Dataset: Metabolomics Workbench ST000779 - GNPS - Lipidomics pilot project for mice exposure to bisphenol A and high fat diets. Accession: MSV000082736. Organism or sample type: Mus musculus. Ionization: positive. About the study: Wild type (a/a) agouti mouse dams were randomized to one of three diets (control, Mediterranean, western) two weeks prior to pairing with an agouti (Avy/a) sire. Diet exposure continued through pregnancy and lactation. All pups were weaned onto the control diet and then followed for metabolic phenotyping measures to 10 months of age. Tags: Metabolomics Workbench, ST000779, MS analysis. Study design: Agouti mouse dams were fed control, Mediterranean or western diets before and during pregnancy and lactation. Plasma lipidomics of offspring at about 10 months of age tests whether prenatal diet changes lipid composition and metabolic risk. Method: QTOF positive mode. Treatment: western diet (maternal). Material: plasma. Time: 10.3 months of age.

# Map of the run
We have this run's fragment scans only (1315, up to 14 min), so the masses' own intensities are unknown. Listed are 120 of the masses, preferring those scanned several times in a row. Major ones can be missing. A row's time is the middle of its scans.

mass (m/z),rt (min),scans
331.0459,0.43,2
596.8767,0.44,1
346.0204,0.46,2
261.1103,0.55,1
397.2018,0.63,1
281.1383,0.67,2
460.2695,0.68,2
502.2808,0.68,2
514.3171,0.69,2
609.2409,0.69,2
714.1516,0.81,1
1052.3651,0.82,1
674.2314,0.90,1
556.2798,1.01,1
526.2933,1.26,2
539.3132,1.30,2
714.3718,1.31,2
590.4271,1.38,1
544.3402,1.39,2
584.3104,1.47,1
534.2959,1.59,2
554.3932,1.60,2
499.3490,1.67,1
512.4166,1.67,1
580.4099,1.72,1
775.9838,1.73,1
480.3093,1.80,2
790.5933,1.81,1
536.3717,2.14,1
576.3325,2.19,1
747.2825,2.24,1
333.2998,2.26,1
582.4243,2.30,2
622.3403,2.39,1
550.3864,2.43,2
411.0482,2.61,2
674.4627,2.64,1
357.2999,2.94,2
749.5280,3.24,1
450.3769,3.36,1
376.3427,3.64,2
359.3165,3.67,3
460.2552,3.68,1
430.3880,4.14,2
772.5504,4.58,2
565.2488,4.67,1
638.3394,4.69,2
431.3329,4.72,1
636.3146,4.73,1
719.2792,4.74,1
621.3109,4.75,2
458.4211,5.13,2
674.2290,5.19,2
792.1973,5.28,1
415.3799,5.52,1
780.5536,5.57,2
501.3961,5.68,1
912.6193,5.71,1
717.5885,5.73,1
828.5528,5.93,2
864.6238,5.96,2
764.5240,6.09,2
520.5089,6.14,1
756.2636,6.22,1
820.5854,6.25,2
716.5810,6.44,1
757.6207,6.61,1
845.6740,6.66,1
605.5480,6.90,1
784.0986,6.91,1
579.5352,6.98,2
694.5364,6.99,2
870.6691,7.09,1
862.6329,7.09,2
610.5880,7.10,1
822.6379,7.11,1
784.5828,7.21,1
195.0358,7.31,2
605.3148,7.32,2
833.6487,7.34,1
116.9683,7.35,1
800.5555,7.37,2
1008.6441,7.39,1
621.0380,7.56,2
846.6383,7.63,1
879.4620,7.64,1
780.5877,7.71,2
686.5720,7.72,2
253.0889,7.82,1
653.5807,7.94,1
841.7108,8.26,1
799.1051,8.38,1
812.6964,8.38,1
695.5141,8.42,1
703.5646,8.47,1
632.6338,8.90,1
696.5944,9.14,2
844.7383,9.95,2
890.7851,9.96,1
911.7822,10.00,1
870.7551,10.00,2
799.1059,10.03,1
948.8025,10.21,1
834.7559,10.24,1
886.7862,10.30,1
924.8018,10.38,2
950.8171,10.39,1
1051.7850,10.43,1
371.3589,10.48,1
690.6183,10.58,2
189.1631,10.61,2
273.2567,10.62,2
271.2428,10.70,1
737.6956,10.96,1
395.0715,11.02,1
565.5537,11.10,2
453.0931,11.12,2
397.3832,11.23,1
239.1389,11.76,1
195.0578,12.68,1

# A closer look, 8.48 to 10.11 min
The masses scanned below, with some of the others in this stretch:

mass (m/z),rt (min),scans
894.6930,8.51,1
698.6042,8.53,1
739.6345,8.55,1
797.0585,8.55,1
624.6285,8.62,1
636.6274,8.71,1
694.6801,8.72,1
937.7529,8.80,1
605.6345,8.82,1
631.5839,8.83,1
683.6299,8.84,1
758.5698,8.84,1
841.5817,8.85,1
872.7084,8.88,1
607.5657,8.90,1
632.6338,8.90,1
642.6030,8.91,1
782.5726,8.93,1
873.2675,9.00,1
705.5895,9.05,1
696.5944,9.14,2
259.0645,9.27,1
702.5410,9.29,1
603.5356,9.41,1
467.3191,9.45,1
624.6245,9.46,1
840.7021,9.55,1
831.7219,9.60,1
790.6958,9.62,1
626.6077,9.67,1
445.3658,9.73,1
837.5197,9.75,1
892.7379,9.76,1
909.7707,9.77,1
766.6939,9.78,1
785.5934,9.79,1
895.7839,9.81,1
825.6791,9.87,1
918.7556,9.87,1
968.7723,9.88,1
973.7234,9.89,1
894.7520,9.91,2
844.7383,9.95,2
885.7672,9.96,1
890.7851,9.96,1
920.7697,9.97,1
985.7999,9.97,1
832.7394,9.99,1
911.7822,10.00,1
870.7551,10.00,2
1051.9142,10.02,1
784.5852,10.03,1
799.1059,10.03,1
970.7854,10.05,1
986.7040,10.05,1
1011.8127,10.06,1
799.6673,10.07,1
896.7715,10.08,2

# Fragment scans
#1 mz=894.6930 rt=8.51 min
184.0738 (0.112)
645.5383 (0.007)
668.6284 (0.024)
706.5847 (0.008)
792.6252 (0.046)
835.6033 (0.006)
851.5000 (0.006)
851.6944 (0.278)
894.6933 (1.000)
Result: Probably PC 44:4, C52H96NO8P, as [M+H]+. Estimated probability 0.86.
Annotated peaks:
  894.6933 C52H97NO8P+ (precursor)
  851.6944 C51H96O7P+ (loss of HNCO)
  792.6252 C47H87NO6P+
  184.0738 C5H15NO4P+

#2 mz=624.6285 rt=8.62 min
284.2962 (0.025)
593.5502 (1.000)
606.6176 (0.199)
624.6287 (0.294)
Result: The ion is C40H82NO3+. Much of the strong signal is not assigned to this ion.

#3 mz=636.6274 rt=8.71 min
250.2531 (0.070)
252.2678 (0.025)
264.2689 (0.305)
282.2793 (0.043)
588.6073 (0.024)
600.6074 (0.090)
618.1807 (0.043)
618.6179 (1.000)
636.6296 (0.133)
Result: [M+H]+ of Cer 18:1;O2/23:0, C41H81NO3 (rule-based lipid annotation).
Annotated peaks:
  636.6296 C41H82NO3+ (precursor)
  618.6179 C41H80NO2+ (loss of H2O)
  600.6074 C41H78NO+ (loss of 2 H2O)
  282.2793 C18H36NO+
  264.2689 C18H34N+
  250.2531 C17H32N+

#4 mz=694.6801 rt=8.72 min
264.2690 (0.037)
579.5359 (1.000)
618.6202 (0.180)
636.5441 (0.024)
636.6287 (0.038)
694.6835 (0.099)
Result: Formula candidates: C43H88N3O3+, score 0.21.

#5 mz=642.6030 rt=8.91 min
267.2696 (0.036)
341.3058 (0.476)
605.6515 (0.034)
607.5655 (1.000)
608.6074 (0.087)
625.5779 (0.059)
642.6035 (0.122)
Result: The fragments point to diacylglycerol: DG 18:0_18:0, C39H76O5, [M+NH4]+. The spectrum gives chain length, not branching or attachment site.
Annotated peaks:
  642.6035 C39H80NO5+ (precursor)
  625.5779 C39H77O5+ (loss of NH3)
  607.5655 C39H75O4+ (loss of H2O + NH3)
  341.3058 C21H41O3+

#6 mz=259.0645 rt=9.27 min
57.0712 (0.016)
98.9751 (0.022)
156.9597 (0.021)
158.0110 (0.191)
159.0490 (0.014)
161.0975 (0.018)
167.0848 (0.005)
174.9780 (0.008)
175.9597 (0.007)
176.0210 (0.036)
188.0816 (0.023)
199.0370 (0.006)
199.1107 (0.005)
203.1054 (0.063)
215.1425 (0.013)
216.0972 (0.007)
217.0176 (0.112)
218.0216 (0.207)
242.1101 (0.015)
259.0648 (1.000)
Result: Reads as iron adduct ion (FeC13H17NO+). Estimated probability 0.67.

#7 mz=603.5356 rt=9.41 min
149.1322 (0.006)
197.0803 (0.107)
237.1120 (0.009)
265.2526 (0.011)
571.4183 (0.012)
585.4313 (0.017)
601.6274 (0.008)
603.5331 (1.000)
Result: Tentative composition C39H71O4+. Estimated probability 0.66.
Annotated peaks:
  603.5331 C39H71O4+ (precursor)
  265.2526 C18H33O+
  237.1120 C13H17O4+
  197.0803 C10H13O4+
  149.1322 C11H17+

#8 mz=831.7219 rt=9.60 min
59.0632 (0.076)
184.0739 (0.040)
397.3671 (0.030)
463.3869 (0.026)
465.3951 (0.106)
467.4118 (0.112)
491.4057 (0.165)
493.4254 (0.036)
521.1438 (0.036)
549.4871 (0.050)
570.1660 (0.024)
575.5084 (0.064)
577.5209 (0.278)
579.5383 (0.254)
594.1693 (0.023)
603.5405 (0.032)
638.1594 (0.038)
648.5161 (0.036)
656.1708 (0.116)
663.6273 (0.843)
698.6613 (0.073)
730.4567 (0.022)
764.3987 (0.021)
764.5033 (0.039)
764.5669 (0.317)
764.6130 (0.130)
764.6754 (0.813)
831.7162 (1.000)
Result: Tentative composition C51H95N2O6+. Another ion of the same compound would help confirm this. Estimated probability 0.68.
Annotated peaks:
  831.7162 C51H95N2O6+ (precursor)
  764.6754 C47H90NO6+ (loss of C4H5N)
  698.6613 C50H84N+
  663.6273 C43H83O4+
  577.5209 C37H69O4+
  493.4254 C31H57O4+
  491.4057 C26H55N2O6+
  467.4118 C29H55O4+
  465.3951 C29H53O4+

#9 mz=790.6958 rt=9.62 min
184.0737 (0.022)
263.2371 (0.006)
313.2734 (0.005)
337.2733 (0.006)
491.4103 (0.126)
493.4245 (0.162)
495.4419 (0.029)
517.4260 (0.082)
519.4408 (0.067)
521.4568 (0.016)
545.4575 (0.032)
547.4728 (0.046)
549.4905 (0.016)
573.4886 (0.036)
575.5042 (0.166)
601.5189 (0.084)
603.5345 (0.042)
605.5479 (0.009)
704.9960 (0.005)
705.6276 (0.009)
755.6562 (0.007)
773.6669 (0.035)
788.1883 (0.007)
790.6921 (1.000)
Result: [M+NH4]+ of TG 46:3, C49H88O6 (rule-based lipid annotation). Only the total of carbons and double bonds is known.
Annotated peaks:
  790.6921 C49H92NO6+ (precursor)
  773.6669 C49H89O6+ (loss of NH3)
  755.6562 C49H87O5+ (loss of H2O + NH3)
  603.5345 C39H71O4+
  601.5189 C39H69O4+
  575.5042 C37H67O4+
  573.4886 C37H65O4+
  549.4905 C35H65O4+
  547.4728 C35H63O4+
  545.4575 C35H61O4+
  521.4568 C33H61O4+
  519.4408 C33H59O4+
  517.4260 C33H57O4+
  495.4419 C31H59O4+
  493.4245 C31H57O4+
  491.4103 C31H55O4+

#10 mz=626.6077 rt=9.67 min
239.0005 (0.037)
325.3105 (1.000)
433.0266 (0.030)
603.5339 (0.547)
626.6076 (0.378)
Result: C39H80NO4+; most likely C39H76O4 as [M+NH4]+. No structure assigned. Estimated probability 0.98.
Annotated peaks:
  626.6076 C39H80NO4+ (precursor)
  325.3105 C21H41O2+

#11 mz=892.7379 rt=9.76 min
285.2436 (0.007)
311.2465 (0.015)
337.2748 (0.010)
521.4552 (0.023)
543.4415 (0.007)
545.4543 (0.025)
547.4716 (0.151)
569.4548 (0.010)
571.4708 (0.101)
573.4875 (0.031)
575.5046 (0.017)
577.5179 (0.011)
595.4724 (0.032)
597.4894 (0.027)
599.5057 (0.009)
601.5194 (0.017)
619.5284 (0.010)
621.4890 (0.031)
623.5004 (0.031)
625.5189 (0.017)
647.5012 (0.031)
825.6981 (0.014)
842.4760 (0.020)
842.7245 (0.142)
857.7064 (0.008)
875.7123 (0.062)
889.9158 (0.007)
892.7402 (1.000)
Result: The ion is C57H98NO6+. Estimated probability 0.96.
Annotated peaks:
  892.7402 C57H98NO6+ (precursor)
  875.7123 C57H95O6+ (loss of NH3)
  857.7064 C57H93O5+ (loss of H2O + NH3)
  842.7245 C53H96NO6+ (loss of C4H2)
  825.6981 C53H93O6+ (loss of C4H5N)
  647.5012 C43H67O4+
  625.5189 C41H69O4+
  621.4890 C41H65O4+
  619.5284 C39H71O5+
  601.5194 C39H69O4+
  599.5057 C39H67O4+
  597.4894 C39H65O4+
  595.4724 C39H63O4+
  577.5179 C37H69O4+
  575.5046 C37H67O4+
  573.4875 C37H65O4+
  571.4708 C37H63O4+
  569.4548 C37H61O4+
  547.4716 C35H63O4+
  545.4543 C35H61O4+
  543.4415 C35H59O4+
  521.4552 C33H61O4+
  337.2748 C21H37O3+
  285.2436 C17H33O3+

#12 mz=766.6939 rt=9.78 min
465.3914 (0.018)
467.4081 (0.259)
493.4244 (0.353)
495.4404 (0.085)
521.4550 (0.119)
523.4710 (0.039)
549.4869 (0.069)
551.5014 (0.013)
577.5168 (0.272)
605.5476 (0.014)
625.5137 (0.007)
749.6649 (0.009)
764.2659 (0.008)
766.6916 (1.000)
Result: Level 3: TG 44:1 | C47H88O6 | [M+NH4]+.
Annotated peaks:
  766.6916 C47H92NO6+ (precursor)
  577.5168 C37H69O4+
  549.4869 C35H65O4+
  523.4710 C33H63O4+
  521.4550 C33H61O4+
  495.4404 C31H59O4+
  493.4244 C31H57O4+
  467.4081 C29H55O4+

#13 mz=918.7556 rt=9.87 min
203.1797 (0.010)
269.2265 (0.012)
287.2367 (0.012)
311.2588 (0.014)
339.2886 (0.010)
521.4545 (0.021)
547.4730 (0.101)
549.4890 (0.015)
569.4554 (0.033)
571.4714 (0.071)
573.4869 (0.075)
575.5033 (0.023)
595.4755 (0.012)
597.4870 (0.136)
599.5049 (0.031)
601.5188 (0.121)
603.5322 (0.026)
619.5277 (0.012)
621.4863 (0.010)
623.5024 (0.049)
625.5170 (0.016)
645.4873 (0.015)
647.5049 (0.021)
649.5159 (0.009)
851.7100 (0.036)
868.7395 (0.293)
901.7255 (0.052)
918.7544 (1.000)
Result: The ion is C59H100NO6+. Estimated probability 0.98. Class: Glycerolipids.
Annotated peaks:
  918.7544 C59H100NO6+ (precursor)
  901.7255 C59H97O6+ (loss of NH3)
  868.7395 C55H98NO6+ (loss of C4H2)
  851.7100 C55H95O6+ (loss of C4H5N)
  647.5049 C43H67O4+
  645.4873 C43H65O4+
  625.5170 C41H69O4+
  623.5024 C41H67O4+
  619.5277 C39H71O5+
  601.5188 C39H69O4+
  599.5049 C39H67O4+
  597.4870 C39H65O4+
  575.5033 C37H67O4+
  573.4869 C37H65O4+
  571.4714 C37H63O4+
  569.4554 C37H61O4+
  549.4890 C35H65O4+
  547.4730 C35H63O4+
  521.4545 C33H61O4+
  311.2588 C19H35O3+
  287.2367 C20H31O+
  269.2265 C20H29+

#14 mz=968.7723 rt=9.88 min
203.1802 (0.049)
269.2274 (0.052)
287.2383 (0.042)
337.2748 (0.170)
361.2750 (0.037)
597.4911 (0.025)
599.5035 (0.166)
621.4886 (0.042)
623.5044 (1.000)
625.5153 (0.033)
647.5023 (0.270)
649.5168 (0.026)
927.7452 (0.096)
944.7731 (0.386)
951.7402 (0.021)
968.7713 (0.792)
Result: The ion is C63H102NO6+. Estimated probability 0.99. Class: Glycerolipids.
Annotated peaks:
  968.7713 C63H102NO6+ (precursor)
  927.7452 C61H99O6+ (loss of C2H3N)
  647.5023 C43H67O4+
  623.5044 C41H67O4+
  621.4886 C41H65O4+
  599.5035 C39H67O4+
  337.2748 C21H37O3+
  287.2383 C20H31O+
  269.2274 C20H29+
  203.1802 C15H23+

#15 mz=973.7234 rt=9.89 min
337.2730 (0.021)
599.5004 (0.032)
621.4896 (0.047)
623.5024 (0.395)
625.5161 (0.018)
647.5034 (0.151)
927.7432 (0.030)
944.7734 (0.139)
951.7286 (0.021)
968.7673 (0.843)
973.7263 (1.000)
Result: The ion is C63H98NaO6+. Another ion of the same compound would help confirm this.

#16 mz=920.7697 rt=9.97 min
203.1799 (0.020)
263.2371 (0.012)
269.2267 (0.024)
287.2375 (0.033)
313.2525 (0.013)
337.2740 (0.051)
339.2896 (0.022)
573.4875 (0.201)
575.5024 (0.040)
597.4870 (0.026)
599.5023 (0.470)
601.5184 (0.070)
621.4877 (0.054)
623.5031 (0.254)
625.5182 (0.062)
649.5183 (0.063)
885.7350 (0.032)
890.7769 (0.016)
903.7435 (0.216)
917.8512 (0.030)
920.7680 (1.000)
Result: Level 3: TG 56:8 | C59H98O6 | [M+NH4]+. Sum composition; the individual chains are not resolved.
Annotated peaks:
  920.7680 C59H102NO6+ (precursor)
  903.7435 C59H99O6+ (loss of NH3)
  885.7350 C59H97O5+ (loss of H2O + NH3)
  649.5183 C43H69O4+
  625.5182 C41H69O4+
  623.5031 C41H67O4+
  621.4877 C41H65O4+
  601.5184 C39H69O4+
  599.5023 C39H67O4+
  597.4870 C39H65O4+
  575.5024 C37H67O4+
  573.4875 C37H65O4+
  339.2896 C21H39O3+
  337.2740 C21H37O3+
  287.2375 C20H31O+
  269.2267 C20H29+
  203.1799 C15H23+

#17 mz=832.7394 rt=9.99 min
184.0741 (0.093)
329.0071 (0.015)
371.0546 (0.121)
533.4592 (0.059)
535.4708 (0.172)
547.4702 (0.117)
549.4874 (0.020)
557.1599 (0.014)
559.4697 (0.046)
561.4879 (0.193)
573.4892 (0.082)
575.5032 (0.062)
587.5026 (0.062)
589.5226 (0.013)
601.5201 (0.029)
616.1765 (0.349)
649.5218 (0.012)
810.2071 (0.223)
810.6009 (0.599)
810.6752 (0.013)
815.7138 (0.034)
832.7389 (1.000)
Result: triacylglycerol; TG 49:3; C52H94O6; [M+NH4]+.
Annotated peaks:
  832.7389 C52H98NO6+ (precursor)
  815.7138 C52H95O6+ (loss of NH3)
  601.5201 C39H69O4+
  587.5026 C38H67O4+
  575.5032 C37H67O4+
  573.4892 C37H65O4+
  561.4879 C36H65O4+
  547.4702 C35H63O4+
  535.4708 C34H63O4+
  533.4592 C34H61O4+

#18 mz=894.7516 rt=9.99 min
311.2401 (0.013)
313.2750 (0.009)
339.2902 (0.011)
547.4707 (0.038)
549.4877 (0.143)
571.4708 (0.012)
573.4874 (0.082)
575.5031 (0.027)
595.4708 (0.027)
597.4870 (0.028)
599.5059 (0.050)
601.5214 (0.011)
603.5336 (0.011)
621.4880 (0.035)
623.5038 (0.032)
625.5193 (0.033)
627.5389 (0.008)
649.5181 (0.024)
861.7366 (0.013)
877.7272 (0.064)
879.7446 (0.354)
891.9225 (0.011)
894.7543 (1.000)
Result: Level 3: TG 54:7 | C57H96O6 | [M+NH4]+.
Annotated peaks:
  894.7543 C57H100NO6+ (precursor)
  877.7272 C57H97O6+ (loss of NH3)
  649.5181 C43H69O4+
  625.5193 C41H69O4+
  623.5038 C41H67O4+
  621.4880 C41H65O4+
  599.5059 C39H67O4+
  597.4870 C39H65O4+
  595.4708 C39H63O4+
  575.5031 C37H67O4+
  573.4874 C37H65O4+
  549.4877 C35H65O4+
  547.4707 C35H63O4+

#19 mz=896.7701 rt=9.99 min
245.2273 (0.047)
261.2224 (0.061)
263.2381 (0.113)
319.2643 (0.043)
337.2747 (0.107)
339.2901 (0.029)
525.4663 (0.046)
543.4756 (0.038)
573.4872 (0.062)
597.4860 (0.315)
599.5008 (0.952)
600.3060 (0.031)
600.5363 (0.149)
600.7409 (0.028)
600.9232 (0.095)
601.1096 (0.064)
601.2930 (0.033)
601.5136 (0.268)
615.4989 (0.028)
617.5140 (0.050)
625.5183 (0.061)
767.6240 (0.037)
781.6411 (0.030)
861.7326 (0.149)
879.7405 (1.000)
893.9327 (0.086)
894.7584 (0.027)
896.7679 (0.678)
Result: Lipid: TG 54:6 (C57H98O6, [M+NH4]+). Sum composition; the individual chains are not resolved.
Annotated peaks:
  896.7679 C57H102NO6+ (precursor)
  879.7405 C57H99O6+ (loss of NH3)
  861.7326 C57H97O5+ (loss of H2O + NH3)
  625.5183 C41H69O4+
  617.5140 C39H69O5+
  600.5363 C39H70NO3+
  597.4860 C39H65O4+
  573.4872 C37H65O4+
  525.4663 C36H61O2+
  337.2747 C21H37O3+
  319.2643 C21H35O2+
  263.2381 C18H31O+
  261.2224 C18H29O+
  245.2273 C18H29+

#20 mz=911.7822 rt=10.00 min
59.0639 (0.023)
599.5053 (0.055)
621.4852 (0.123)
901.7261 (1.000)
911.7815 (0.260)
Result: Tentative composition C57H103N2O6+. Another ion of the same compound would help confirm this. Much of the strong signal is not assigned to this ion.

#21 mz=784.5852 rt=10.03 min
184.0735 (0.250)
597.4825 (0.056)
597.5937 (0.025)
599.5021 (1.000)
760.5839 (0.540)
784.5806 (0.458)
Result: C44H83NO8P+; most likely C44H82NO8P as [M+H]+. No structure assigned. Estimated probability 0.81. Class: Glycerophospholipids.
Annotated peaks:
  784.5806 C44H83NO8P+ (precursor)
  599.5021 C39H67O4+
  184.0735 C5H15NO4P+

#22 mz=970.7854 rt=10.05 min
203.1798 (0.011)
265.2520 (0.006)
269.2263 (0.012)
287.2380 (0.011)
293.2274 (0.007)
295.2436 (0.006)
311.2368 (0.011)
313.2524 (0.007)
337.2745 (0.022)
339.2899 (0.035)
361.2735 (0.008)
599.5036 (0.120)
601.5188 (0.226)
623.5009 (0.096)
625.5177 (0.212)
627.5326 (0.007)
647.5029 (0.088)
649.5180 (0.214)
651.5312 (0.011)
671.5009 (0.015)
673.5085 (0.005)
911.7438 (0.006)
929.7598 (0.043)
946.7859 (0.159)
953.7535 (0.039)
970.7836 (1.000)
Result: The ion is C63H104NO6+. Estimated probability 0.97. Class: Glycerolipids.
Annotated peaks:
  970.7836 C63H104NO6+ (precursor)
  929.7598 C61H101O6+ (loss of C2H3N)
  671.5009 C45H67O4+
  649.5180 C43H69O4+
  647.5029 C43H67O4+
  625.5177 C41H69O4+
  601.5188 C39H69O4+
  599.5036 C39H67O4+
  339.2899 C21H39O3+
  337.2745 C21H37O3+
  311.2368 C22H31O+
  287.2380 C20H31O+
  269.2263 C20H29+
  203.1798 C15H23+

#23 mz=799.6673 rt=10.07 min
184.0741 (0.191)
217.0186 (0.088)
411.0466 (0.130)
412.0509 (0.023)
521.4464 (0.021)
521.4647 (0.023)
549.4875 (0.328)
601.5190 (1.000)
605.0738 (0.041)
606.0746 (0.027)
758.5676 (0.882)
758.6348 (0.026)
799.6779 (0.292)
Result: A weak lead: SM 41:2;O2, C46H91N2O6P, [M+H]+.

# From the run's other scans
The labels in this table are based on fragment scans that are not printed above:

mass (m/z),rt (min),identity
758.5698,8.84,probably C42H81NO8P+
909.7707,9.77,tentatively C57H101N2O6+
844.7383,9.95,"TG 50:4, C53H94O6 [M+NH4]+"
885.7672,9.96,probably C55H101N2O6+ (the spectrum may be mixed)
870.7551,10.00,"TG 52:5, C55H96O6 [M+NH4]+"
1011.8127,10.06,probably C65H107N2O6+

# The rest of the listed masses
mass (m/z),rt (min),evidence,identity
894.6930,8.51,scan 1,"likely PC 44:4, C52H96NO8P [M+H]+"
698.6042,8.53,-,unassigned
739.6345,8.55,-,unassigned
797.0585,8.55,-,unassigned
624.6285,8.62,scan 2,probably C40H82NO3+ (the spectrum may be mixed)
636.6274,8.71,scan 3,"Cer 18:1;O2/23:0, C41H81NO3 [M+H]+"
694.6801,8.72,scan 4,unassigned
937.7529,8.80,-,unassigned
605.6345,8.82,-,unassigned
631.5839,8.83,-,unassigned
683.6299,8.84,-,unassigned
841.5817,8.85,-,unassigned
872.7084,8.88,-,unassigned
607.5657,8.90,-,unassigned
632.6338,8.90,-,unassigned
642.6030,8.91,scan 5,"DG 18:0_18:0, C39H76O5 [M+NH4]+"
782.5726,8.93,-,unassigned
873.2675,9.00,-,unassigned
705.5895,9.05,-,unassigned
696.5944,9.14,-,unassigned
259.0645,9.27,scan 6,probably an iron adduct ion
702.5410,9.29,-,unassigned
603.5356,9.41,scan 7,tentatively C39H71O4+
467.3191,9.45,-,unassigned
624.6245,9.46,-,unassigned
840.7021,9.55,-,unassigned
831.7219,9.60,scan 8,tentatively C51H95N2O6+
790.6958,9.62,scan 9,"TG 46:3, C49H88O6 [M+NH4]+"
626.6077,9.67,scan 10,probably C39H76O4 [M+NH4]+
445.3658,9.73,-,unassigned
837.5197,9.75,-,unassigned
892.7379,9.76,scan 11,C57H98NO6+
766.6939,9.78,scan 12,"TG 44:1, C47H88O6 [M+NH4]+"
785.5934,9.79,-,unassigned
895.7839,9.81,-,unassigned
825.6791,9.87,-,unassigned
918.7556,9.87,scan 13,C59H100NO6+
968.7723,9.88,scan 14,C63H102NO6+
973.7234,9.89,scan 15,probably C63H98NaO6+
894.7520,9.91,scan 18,"TG 54:7, C57H96O6 [M+NH4]+"
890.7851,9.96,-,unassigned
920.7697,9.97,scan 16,"TG 56:8, C59H98O6 [M+NH4]+"
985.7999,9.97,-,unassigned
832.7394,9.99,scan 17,"TG 49:3, C52H94O6 [M+NH4]+"
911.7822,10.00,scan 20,tentatively C57H103N2O6+ (the spectrum may be mixed)
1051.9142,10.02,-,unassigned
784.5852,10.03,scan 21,probably C44H82NO8P [M+H]+
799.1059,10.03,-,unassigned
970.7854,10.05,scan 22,C63H104NO6+
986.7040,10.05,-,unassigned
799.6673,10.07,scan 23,"tentatively SM 41:2;O2, C46H91N2O6P [M+H]+"
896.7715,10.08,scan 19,"TG 54:6, C57H98O6 [M+NH4]+"